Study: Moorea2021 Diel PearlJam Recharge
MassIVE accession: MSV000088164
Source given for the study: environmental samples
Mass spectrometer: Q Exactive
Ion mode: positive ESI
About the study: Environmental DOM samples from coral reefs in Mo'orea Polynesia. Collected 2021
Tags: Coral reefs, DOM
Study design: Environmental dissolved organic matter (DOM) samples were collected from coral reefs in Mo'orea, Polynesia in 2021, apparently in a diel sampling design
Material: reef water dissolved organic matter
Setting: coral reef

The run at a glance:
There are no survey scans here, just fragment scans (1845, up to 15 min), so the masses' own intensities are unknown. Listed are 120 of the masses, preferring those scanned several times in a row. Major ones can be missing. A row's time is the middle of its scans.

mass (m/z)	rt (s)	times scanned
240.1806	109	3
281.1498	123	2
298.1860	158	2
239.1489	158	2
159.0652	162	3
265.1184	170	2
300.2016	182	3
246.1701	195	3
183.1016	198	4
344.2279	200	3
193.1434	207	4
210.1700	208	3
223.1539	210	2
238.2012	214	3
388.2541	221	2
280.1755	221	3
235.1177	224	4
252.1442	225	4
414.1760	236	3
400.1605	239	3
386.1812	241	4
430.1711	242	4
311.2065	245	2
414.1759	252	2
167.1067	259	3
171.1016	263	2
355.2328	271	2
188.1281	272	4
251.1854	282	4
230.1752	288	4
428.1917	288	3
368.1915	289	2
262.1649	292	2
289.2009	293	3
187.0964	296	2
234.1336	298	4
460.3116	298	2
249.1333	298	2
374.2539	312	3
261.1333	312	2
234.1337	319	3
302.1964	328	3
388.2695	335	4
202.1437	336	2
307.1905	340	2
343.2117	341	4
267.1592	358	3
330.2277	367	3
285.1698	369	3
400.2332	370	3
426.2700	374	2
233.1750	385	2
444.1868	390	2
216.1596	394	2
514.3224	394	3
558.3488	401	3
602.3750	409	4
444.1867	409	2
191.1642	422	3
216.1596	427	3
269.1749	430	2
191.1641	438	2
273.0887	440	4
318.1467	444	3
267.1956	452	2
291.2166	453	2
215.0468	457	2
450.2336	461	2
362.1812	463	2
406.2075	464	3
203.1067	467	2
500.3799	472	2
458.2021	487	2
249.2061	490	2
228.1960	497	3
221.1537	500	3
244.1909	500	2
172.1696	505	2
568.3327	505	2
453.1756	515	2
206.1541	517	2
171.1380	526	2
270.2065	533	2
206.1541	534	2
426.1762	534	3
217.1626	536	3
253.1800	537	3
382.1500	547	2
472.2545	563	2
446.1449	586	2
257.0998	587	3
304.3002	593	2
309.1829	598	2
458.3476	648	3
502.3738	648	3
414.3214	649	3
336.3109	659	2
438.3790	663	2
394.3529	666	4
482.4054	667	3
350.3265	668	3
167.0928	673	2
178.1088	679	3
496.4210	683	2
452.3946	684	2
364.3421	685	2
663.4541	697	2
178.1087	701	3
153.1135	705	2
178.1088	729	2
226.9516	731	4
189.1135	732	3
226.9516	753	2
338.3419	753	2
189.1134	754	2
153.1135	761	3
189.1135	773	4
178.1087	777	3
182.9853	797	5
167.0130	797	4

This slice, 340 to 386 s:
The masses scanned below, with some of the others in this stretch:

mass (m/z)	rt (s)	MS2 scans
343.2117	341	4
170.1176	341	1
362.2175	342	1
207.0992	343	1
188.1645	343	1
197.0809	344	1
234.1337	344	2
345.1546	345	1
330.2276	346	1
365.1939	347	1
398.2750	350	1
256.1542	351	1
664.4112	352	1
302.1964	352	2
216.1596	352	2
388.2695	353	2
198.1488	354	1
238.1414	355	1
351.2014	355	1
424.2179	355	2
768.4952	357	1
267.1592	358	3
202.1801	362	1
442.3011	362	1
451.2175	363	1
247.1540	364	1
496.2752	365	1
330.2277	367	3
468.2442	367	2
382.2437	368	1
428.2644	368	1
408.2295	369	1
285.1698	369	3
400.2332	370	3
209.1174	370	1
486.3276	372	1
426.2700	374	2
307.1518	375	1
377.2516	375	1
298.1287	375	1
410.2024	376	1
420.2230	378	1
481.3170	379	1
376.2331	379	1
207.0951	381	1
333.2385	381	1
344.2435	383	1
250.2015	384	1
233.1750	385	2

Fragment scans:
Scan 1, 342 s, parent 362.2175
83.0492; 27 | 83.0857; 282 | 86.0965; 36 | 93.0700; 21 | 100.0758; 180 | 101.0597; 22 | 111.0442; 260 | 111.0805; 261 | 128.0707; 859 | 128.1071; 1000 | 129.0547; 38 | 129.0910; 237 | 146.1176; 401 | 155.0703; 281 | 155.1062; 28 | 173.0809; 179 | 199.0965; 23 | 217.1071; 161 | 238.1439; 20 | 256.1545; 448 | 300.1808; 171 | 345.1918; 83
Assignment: The ion is C17H32NO7+. Confidence 0.99. Class: Fatty Acyls.
Assigned peaks: 345.1918 = C17H29O7+; 300.1808 = C15H26NO5+; 256.1545 = C13H22NO4+; 217.1071 = C10H17O5+; 173.0809 = C8H13O4+; 155.0703 = C8H11O3+; 146.1176 = C7H16NO2+; 129.0910 = C7H13O2+; 128.1071 = C7H14NO+; 128.0707 = C6H10NO2+; 111.0805 = C7H11O+; 111.0442 = C6H7O2+; 100.0758 = C5H10NO+; 83.0857 = C6H11+

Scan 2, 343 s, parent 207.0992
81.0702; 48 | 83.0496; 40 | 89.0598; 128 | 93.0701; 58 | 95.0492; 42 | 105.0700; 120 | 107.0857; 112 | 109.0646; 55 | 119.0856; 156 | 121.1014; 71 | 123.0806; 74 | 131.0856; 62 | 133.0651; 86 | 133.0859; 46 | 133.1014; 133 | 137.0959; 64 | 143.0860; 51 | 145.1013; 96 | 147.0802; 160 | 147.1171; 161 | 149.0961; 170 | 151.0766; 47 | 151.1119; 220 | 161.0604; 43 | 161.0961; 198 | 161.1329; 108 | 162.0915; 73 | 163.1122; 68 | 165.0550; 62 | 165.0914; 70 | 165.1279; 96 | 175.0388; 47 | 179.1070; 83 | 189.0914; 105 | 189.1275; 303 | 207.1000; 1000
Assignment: Likely formula C10H16O3 ([M+Na]+, ion C10H16NaO3+). This ion alone may not settle the call. Confidence 0.70.
Assigned peaks: 207.1000 = C10H16NaO3+ precursor; 165.0914 = C10H13O2+; 149.0961 = C10H13O+; 147.0802 = C10H11O+; 137.0959 = C9H13O+; 133.1014 = C10H13+; 133.0859 = C6H13O3+; 133.0651 = C9H9O+; 131.0856 = C10H11+; 123.0806 = C8H11O+; 121.1014 = C9H13+; 119.0856 = C9H11+; 109.0646 = C7H9O+; 107.0857 = C8H11+; 105.0700 = C8H9+; 95.0492 = C6H7O+; 93.0701 = C7H9+; 89.0598 = C4H9O2+; 83.0496 = C5H7O+; 81.0702 = C6H9+

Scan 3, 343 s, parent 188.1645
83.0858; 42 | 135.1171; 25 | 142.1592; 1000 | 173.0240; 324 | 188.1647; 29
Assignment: Tentatively 2-Aminodecanoic acid, CCCCCCCCC(N)C(=O)O (C10H21NO2, [M+H]+). Confidence 0.51. Class: Carboxylic acids and derivatives.
Assigned peaks: 188.1647 = C10H22NO2+ precursor; 142.1592 = C9H20N+; 83.0858 = C6H11+
Chance of each structure for C10H21NO2 [M+H]+: 2-Aminodecanoic acid, CCCCCCCCC(N)C(=O)O (0.51); not listed (0.49)

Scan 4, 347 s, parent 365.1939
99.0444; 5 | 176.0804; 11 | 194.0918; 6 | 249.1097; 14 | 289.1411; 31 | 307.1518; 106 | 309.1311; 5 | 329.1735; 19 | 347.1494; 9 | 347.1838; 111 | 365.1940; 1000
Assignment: Likely formula C18H30O6 ([M+Na]+, ion C18H30NaO6+). Confidence 0.97.
Assigned peaks: 365.1940 = C18H30NaO6+ precursor; 347.1838 = C18H28NaO5+; 309.1311 = C14H22NaO6+; 307.1518 = C15H24NaO5+; 289.1411 = C15H22NaO4+; 249.1097 = C12H18NaO4+; 99.0444 = C5H7O2+
Chance of each structure for C18H30O6 [M+Na]+: 2,3-Dinor-TXB2 (LMFA03030003), CCCCCC(O)C=CC1OC(O)CC(O)C1CC=CCC(=O)O (0.06); 2,3-Dinor-6-keto-prostaglandin F1 a, CCCCCC(O)C=CC1C(O)CC(O)C1CC(=O)CCC(=O)O (0.05); not listed (0.89)

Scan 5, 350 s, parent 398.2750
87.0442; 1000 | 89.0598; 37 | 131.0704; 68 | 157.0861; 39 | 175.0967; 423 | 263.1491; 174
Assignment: Likely formula C18H36O8 ([M+NH4]+, ion C18H40NO8+). Confidence 0.99.
Assigned peaks: 175.0967 = C8H15O4+; 131.0704 = C6H11O3+; 87.0442 = C4H7O2+

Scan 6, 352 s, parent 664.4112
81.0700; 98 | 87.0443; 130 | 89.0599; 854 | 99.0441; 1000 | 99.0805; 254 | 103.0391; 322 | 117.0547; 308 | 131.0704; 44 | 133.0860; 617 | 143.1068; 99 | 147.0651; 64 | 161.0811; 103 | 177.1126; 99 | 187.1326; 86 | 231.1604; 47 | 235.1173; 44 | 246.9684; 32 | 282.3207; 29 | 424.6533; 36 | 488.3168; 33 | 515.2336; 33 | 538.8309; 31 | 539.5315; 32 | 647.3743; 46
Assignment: Likely formula C29H58O15 ([M+NH4]+, ion C29H62NO15+). Confidence 0.95.
Assigned peaks: 235.1173 = C10H19O6+; 187.1326 = C10H19O3+; 177.1126 = C8H17O4+; 161.0811 = C7H13O4+; 147.0651 = C6H11O4+; 143.1068 = C8H15O2+; 133.0860 = C6H13O3+; 131.0704 = C6H11O3+; 117.0547 = C5H9O3+; 103.0391 = C4H7O3+; 99.0805 = C6H11O+; 99.0441 = C5H7O2+; 89.0599 = C4H9O2+; 87.0443 = C4H7O2+; 81.0700 = C6H9+

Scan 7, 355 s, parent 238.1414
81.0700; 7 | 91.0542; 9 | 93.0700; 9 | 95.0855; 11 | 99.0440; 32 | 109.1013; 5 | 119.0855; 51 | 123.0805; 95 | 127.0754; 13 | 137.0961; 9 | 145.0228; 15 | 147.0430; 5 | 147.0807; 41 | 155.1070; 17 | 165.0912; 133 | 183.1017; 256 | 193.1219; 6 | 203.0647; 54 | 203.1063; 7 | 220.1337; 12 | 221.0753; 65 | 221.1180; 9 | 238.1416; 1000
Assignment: The ion is C11H21NNaO3+. This ion alone may not settle the call. Confidence 0.95.
Assigned peaks: 238.1416 = C11H21NNaO3+ precursor; 183.1017 = C10H15O3+; 165.0912 = C10H13O2+; 155.1070 = C9H15O2+; 147.0807 = C10H11O+; 127.0754 = C7H11O2+; 123.0805 = C8H11O+; 119.0855 = C9H11+; 99.0440 = C5H7O2+; 95.0855 = C7H11+

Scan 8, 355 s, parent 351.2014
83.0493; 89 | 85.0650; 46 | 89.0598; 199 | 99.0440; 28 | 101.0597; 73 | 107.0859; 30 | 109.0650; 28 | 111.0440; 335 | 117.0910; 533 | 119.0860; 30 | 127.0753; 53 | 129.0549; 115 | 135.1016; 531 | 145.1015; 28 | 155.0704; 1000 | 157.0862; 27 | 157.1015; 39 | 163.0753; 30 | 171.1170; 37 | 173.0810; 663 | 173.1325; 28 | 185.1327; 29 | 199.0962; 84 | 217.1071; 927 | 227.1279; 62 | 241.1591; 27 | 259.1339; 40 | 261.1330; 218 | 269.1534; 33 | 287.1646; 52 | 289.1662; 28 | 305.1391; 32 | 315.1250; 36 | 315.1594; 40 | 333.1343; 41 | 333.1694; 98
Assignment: Likely formula C16H30O8 ([M+H]+, ion C16H31O8+). Confidence 0.99. Class: Fatty Acyls.
Assigned peaks: 261.1330 = C12H21O6+; 217.1071 = C10H17O5+; 173.0810 = C8H13O4+; 155.0704 = C8H11O3+; 135.1016 = C6H15O3+; 129.0549 = C6H9O3+; 127.0753 = C7H11O2+; 117.0910 = C6H13O2+; 111.0440 = C6H7O2+; 101.0597 = C5H9O2+; 89.0598 = C4H9O2+; 85.0650 = C5H9O+; 83.0493 = C5H7O+

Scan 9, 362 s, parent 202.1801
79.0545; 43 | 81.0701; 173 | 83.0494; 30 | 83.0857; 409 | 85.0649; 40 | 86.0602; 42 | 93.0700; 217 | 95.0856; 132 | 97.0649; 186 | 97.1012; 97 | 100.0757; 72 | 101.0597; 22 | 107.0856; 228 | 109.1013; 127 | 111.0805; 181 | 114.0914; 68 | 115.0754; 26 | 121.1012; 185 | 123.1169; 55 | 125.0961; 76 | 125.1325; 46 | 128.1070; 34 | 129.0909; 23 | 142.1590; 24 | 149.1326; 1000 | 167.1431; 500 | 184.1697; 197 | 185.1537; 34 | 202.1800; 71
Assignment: The ion is C11H24NO2+. Confidence 1.00.
Assigned peaks: 202.1800 = C11H24NO2+ precursor; 184.1697 = C11H22NO+; 167.1431 = C11H19O+; 149.1326 = C11H17+; 125.1325 = C9H17+; 125.0961 = C8H13O+; 123.1169 = C9H15+; 121.1012 = C9H13+; 114.0914 = C6H12NO+; 111.0805 = C7H11O+; 109.1013 = C8H13+; 107.0856 = C8H11+; 100.0757 = C5H10NO+; 97.1012 = C7H13+; 97.0649 = C6H9O+; 95.0856 = C7H11+; 93.0700 = C7H9+; 86.0602 = C4H8NO+; 83.0857 = C6H11+; 81.0701 = C6H9+; 79.0545 = C6H7+

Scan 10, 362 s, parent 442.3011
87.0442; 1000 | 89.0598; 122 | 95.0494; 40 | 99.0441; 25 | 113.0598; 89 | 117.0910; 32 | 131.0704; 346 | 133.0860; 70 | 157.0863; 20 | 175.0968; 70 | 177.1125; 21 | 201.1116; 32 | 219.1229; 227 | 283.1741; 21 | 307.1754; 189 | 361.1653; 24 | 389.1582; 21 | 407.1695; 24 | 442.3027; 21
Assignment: Likely formula C20H40O9 ([M+NH4]+, ion C20H44NO9+). Confidence 0.96.
Assigned peaks: 442.3027 = C20H44NO9+ precursor; 219.1229 = C10H19O5+; 175.0968 = C8H15O4+; 133.0860 = C6H13O3+; 131.0704 = C6H11O3+; 113.0598 = C6H9O2+; 89.0598 = C4H9O2+; 87.0442 = C4H7O2+

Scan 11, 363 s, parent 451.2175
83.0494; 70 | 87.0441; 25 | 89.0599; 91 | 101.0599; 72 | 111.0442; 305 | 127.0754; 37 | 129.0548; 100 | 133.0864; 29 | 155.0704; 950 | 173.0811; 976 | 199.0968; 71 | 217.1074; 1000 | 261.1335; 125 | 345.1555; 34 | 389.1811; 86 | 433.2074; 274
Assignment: Likely formula C20H34O11 ([M+H]+, ion C20H35O11+). Confidence 0.99. Class: Carboxylic acids and derivatives.
Assigned peaks: 433.2074 = C20H33O10+; 389.1811 = C18H29O9+; 261.1335 = C12H21O6+; 217.1074 = C10H17O5+; 199.0968 = C10H15O4+; 173.0811 = C8H13O4+; 155.0704 = C8H11O3+; 129.0548 = C6H9O3+; 111.0442 = C6H7O2+; 101.0599 = C5H9O2+; 89.0599 = C4H9O2+; 83.0494 = C5H7O+
Chance of each structure for C20H34O11 [M+H]+: O=C(O)CCCCC(=O)OCCOCCOC(=O)CCCCC(=O)OCCOCCO (in silico) (0.08); O=C(CCCCC(=O)OCCOCCOC(=O)CCCCC(=O)OCCO)OCCO (in silico) (0.06); not listed (0.86)

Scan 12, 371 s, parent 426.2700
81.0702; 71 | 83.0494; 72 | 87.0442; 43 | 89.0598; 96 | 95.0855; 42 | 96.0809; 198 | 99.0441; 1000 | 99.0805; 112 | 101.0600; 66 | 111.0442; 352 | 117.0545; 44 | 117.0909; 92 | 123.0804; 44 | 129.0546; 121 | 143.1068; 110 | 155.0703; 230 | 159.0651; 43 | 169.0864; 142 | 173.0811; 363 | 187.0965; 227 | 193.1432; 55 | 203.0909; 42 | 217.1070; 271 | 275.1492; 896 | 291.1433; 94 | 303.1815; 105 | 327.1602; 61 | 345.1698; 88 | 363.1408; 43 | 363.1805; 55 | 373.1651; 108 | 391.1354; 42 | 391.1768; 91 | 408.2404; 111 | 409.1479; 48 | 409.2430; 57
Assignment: Likely formula C19H36O9 ([M+NH4]+, ion C19H40NO9+). Confidence 0.94.
Assigned peaks: 409.2430 = C19H37O9+; 217.1070 = C10H17O5+; 203.0909 = C9H15O5+; 193.1432 = C9H21O4+; 187.0965 = C9H15O4+; 173.0811 = C8H13O4+; 169.0864 = C9H13O3+; 159.0651 = C7H11O4+; 155.0703 = C8H11O3+; 143.1068 = C8H15O2+; 129.0546 = C6H9O3+; 123.0804 = C8H11O+; 117.0909 = C6H13O2+; 117.0545 = C5H9O3+; 111.0442 = C6H7O2+; 101.0600 = C5H9O2+; 99.0805 = C6H11O+; 99.0441 = C5H7O2+; 95.0855 = C7H11+; 89.0598 = C4H9O2+; 87.0442 = C4H7O2+; 83.0494 = C5H7O+; 81.0702 = C6H9+

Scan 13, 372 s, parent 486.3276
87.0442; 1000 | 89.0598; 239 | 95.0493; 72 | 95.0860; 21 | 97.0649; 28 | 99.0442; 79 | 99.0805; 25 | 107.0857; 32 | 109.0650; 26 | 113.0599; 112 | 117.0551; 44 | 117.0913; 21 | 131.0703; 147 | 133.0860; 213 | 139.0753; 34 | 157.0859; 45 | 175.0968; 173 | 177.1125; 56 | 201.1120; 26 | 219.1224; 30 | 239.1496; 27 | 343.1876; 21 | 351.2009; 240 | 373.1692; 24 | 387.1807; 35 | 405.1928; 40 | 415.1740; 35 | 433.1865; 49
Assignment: Likely formula C22H44O10 ([M+NH4]+, ion C22H48NO10+). Confidence 0.97.
Assigned peaks: 177.1125 = C8H17O4+; 175.0968 = C8H15O4+; 157.0859 = C8H13O3+; 133.0860 = C6H13O3+; 131.0703 = C6H11O3+; 117.0551 = C5H9O3+; 113.0599 = C6H9O2+; 99.0442 = C5H7O2+; 95.0493 = C6H7O+; 89.0598 = C4H9O2+; 87.0442 = C4H7O2+

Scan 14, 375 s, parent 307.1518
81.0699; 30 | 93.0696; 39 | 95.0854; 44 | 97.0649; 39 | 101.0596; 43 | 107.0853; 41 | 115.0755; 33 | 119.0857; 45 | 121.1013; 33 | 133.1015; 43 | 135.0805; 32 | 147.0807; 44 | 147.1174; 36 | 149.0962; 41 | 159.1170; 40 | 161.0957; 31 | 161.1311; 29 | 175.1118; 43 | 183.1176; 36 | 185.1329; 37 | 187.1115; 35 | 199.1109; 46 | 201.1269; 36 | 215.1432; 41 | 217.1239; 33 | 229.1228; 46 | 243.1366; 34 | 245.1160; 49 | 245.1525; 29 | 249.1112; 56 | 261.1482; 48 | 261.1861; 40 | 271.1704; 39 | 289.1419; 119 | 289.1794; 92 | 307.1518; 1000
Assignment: Likely formula C15H24O5 ([M+Na]+, ion C15H24NaO5+). Confidence 1.00.
Assigned peaks: 307.1518 = C15H24NaO5+ precursor; 289.1419 = C15H22NaO4+; 245.1160 = C13H18NaO3+; 243.1366 = C14H20NaO2+; 229.1228 = C15H17O2+; 215.1432 = C15H19O+; 201.1269 = C14H17O+; 199.1109 = C14H15O+; 187.1115 = C13H15O+; 185.1329 = C14H17+; 183.1176 = C14H15+; 175.1118 = C12H15O+; 161.0957 = C11H13O+; 159.1170 = C12H15+; 149.0962 = C10H13O+; 147.1174 = C11H15+; 147.0807 = C10H11O+; 135.0805 = C9H11O+; 133.1015 = C10H13+; 121.1013 = C9H13+; 119.0857 = C9H11+; 115.0755 = C6H11O2+; 107.0853 = C8H11+; 101.0596 = C5H9O2+; 97.0649 = C6H9O+; 95.0854 = C7H11+; 93.0696 = C7H9+; 81.0699 = C6H9+
Chance of each structure for C15H24O5 [M+Na]+: Dihydroartemisinin, CC1CCC2C(C)C(O)OC3OC4(C)CCC1C32OO4 (0.15); not listed (0.85)

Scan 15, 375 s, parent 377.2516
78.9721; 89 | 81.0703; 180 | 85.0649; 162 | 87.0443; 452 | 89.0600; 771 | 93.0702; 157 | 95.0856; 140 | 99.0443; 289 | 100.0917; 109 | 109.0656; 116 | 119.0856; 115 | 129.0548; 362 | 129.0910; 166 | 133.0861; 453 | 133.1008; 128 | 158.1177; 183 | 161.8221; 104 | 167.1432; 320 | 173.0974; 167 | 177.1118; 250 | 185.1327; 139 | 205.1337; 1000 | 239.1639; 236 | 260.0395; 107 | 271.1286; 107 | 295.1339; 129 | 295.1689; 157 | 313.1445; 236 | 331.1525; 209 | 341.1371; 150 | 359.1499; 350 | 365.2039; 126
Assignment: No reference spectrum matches. Formula: undetermined. Low-mass fragments fit 167.1432 C11H19O+, 158.1177 C8H16NO2+, 133.1008 C10H13+, 133.0861 C6H13O3+, 129.0910 C7H13O2+, 129.0548 C6H9O3+, 119.0856 C9H11+, 99.0443 C5H7O2+, 95.0856 C7H11+, 93.0702 C7H9+, 89.0600 C4H9O2+, 87.0443 C4H7O2+, 85.0649 C5H9O+, 81.0703 C6H9+. Possible markers: 133.0861 (polyethylene glycol unit), 89.0600 (polyethylene glycol unit).

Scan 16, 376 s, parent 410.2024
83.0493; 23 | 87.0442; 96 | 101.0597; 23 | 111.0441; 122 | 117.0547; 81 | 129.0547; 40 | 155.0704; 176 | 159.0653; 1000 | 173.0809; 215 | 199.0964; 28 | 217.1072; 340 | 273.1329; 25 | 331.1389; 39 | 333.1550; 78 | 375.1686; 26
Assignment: Likely formula C17H28O10 ([M+NH4]+, ion C17H32NO10+). Confidence 0.98.
Assigned peaks: 333.1550 = C15H25O8+; 217.1072 = C10H17O5+; 173.0809 = C8H13O4+; 159.0653 = C7H11O4+; 155.0704 = C8H11O3+; 117.0547 = C5H9O3+; 111.0441 = C6H7O2+; 87.0442 = C4H7O2+

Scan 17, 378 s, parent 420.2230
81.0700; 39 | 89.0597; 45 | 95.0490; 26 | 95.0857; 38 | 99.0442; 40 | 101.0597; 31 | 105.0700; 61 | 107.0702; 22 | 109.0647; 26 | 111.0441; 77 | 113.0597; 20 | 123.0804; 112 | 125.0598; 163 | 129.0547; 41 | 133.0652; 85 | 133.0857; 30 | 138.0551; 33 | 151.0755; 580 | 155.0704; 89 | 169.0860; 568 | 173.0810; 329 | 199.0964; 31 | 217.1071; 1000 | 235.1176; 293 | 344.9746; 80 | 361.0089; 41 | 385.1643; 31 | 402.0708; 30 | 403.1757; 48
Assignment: Likely formula C19H30O9 ([M+NH4]+, ion C19H34NO9+). Confidence 0.98.
Assigned peaks: 235.1176 = C10H19O6+; 217.1071 = C10H17O5+; 173.0810 = C8H13O4+; 169.0860 = C9H13O3+; 155.0704 = C8H11O3+; 151.0755 = C9H11O2+; 133.0652 = C9H9O+; 129.0547 = C6H9O3+; 125.0598 = C7H9O2+; 123.0804 = C8H11O+; 111.0441 = C6H7O2+; 105.0700 = C8H9+; 89.0597 = C4H9O2+

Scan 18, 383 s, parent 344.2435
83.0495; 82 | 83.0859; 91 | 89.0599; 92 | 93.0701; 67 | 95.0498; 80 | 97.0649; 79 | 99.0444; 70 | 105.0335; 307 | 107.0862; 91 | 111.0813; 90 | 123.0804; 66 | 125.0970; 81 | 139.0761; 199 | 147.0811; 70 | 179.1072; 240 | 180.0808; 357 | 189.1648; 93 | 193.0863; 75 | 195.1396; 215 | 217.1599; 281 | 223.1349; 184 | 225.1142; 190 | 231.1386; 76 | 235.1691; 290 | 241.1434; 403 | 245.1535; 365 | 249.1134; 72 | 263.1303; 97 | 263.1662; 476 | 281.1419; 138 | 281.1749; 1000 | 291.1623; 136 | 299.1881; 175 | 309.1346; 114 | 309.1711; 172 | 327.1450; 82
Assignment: Likely formula C18H30O5 ([M+NH4]+, ion C18H34NO5+). Confidence 0.92.
Assigned peaks: 281.1749 = C16H25O4+; 245.1535 = C16H21O2+; 241.1434 = C13H21O4+; 235.1691 = C15H23O2+; 231.1386 = C15H19O2+; 217.1599 = C15H21O+; 189.1648 = C14H21+; 179.1072 = C11H15O2+; 147.0811 = C10H11O+; 139.0761 = C8H11O2+; 125.0970 = C8H13O+; 123.0804 = C8H11O+; 111.0813 = C7H11O+; 107.0862 = C8H11+; 105.0335 = C7H5O+; 99.0444 = C5H7O2+; 97.0649 = C6H9O+; 95.0498 = C6H7O+; 93.0701 = C7H9+; 83.0859 = C6H11+; 83.0495 = C5H7O+

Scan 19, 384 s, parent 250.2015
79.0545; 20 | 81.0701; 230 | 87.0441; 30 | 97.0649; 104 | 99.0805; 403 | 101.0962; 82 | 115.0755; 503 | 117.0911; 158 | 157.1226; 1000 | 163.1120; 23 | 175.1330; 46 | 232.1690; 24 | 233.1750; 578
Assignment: Likely formula C12H24O4 ([M+NH4]+, ion C12H28NO4+). Confidence 0.97.
Assigned peaks: 233.1750 = C12H25O4+; 175.1330 = C9H19O3+; 157.1226 = C9H17O2+; 117.0911 = C6H13O2+; 115.0755 = C6H11O2+; 101.0962 = C6H13O+; 99.0805 = C6H11O+; 97.0649 = C6H9O+; 81.0701 = C6H9+

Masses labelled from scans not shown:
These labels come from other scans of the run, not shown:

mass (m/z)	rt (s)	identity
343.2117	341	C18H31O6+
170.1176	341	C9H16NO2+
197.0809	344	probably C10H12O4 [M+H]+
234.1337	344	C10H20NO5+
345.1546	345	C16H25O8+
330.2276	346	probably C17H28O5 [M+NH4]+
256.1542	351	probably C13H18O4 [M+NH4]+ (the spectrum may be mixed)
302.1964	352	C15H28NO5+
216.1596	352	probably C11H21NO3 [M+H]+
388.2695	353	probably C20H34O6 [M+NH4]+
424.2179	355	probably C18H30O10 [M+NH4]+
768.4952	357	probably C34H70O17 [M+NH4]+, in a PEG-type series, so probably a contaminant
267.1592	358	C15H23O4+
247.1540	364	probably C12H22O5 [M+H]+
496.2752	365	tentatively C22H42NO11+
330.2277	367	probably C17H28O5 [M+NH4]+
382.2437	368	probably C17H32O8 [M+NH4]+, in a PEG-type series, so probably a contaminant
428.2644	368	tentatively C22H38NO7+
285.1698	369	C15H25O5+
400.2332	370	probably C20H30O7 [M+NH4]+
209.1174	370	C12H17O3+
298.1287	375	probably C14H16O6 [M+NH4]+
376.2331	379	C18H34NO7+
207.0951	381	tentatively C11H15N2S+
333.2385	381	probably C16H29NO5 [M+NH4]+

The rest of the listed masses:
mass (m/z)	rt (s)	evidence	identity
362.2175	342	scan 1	C17H32NO7+
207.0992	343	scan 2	probably C10H16O3 [M+Na]+
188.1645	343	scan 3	tentatively 2-Aminodecanoic acid, C10H21NO2 [M+H]+
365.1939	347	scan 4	probably C18H30O6 [M+Na]+
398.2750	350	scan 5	probably C18H36O8 [M+NH4]+
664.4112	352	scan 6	probably C29H58O15 [M+NH4]+
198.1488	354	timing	probably [M+H-H2O]+ of the molecule that gives 216.1596 (C11H21NO3)
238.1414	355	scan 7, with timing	probably [M+Na]+ of the molecule that gives 216.1596 (C11H21NO3)
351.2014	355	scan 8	probably C16H30O8 [M+H]+
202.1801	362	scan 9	C11H24NO2+
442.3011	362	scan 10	probably C20H40O9 [M+NH4]+
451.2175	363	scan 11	probably C20H34O11 [M+H]+
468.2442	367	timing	probably [M+NH4]+ of the molecule that gives 451.2175 (C20H34O11)
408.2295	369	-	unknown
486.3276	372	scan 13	probably C22H44O10 [M+NH4]+
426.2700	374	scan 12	probably C19H36O9 [M+NH4]+, in a PEG-type series, so probably a contaminant
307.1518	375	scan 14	probably C15H24O5 [M+Na]+
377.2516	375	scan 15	unknown
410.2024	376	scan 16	probably C17H28O10 [M+NH4]+
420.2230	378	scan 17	probably C19H30O9 [M+NH4]+
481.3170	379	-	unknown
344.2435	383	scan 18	probably C18H30O5 [M+NH4]+
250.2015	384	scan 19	probably C12H24O4 [M+NH4]+
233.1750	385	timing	probably [M+H]+ of the molecule that gives 250.2015 (C12H24O4)

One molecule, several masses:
- At 352 s, 3 masses probably come from one molecule, C11H21NO3: 216.1596 [M+H]+, 238.1414 [M+Na]+ and 198.1488 [M+H-H2O]+.
- At 363 s, 2 masses probably come from one molecule, C20H34O11: 451.2175 [M+H]+ and 468.2442 [M+NH4]+.
- At 384 s, 2 masses probably come from one molecule, C12H24O4: 250.2015 [M+NH4]+ and 233.1750 [M+H]+.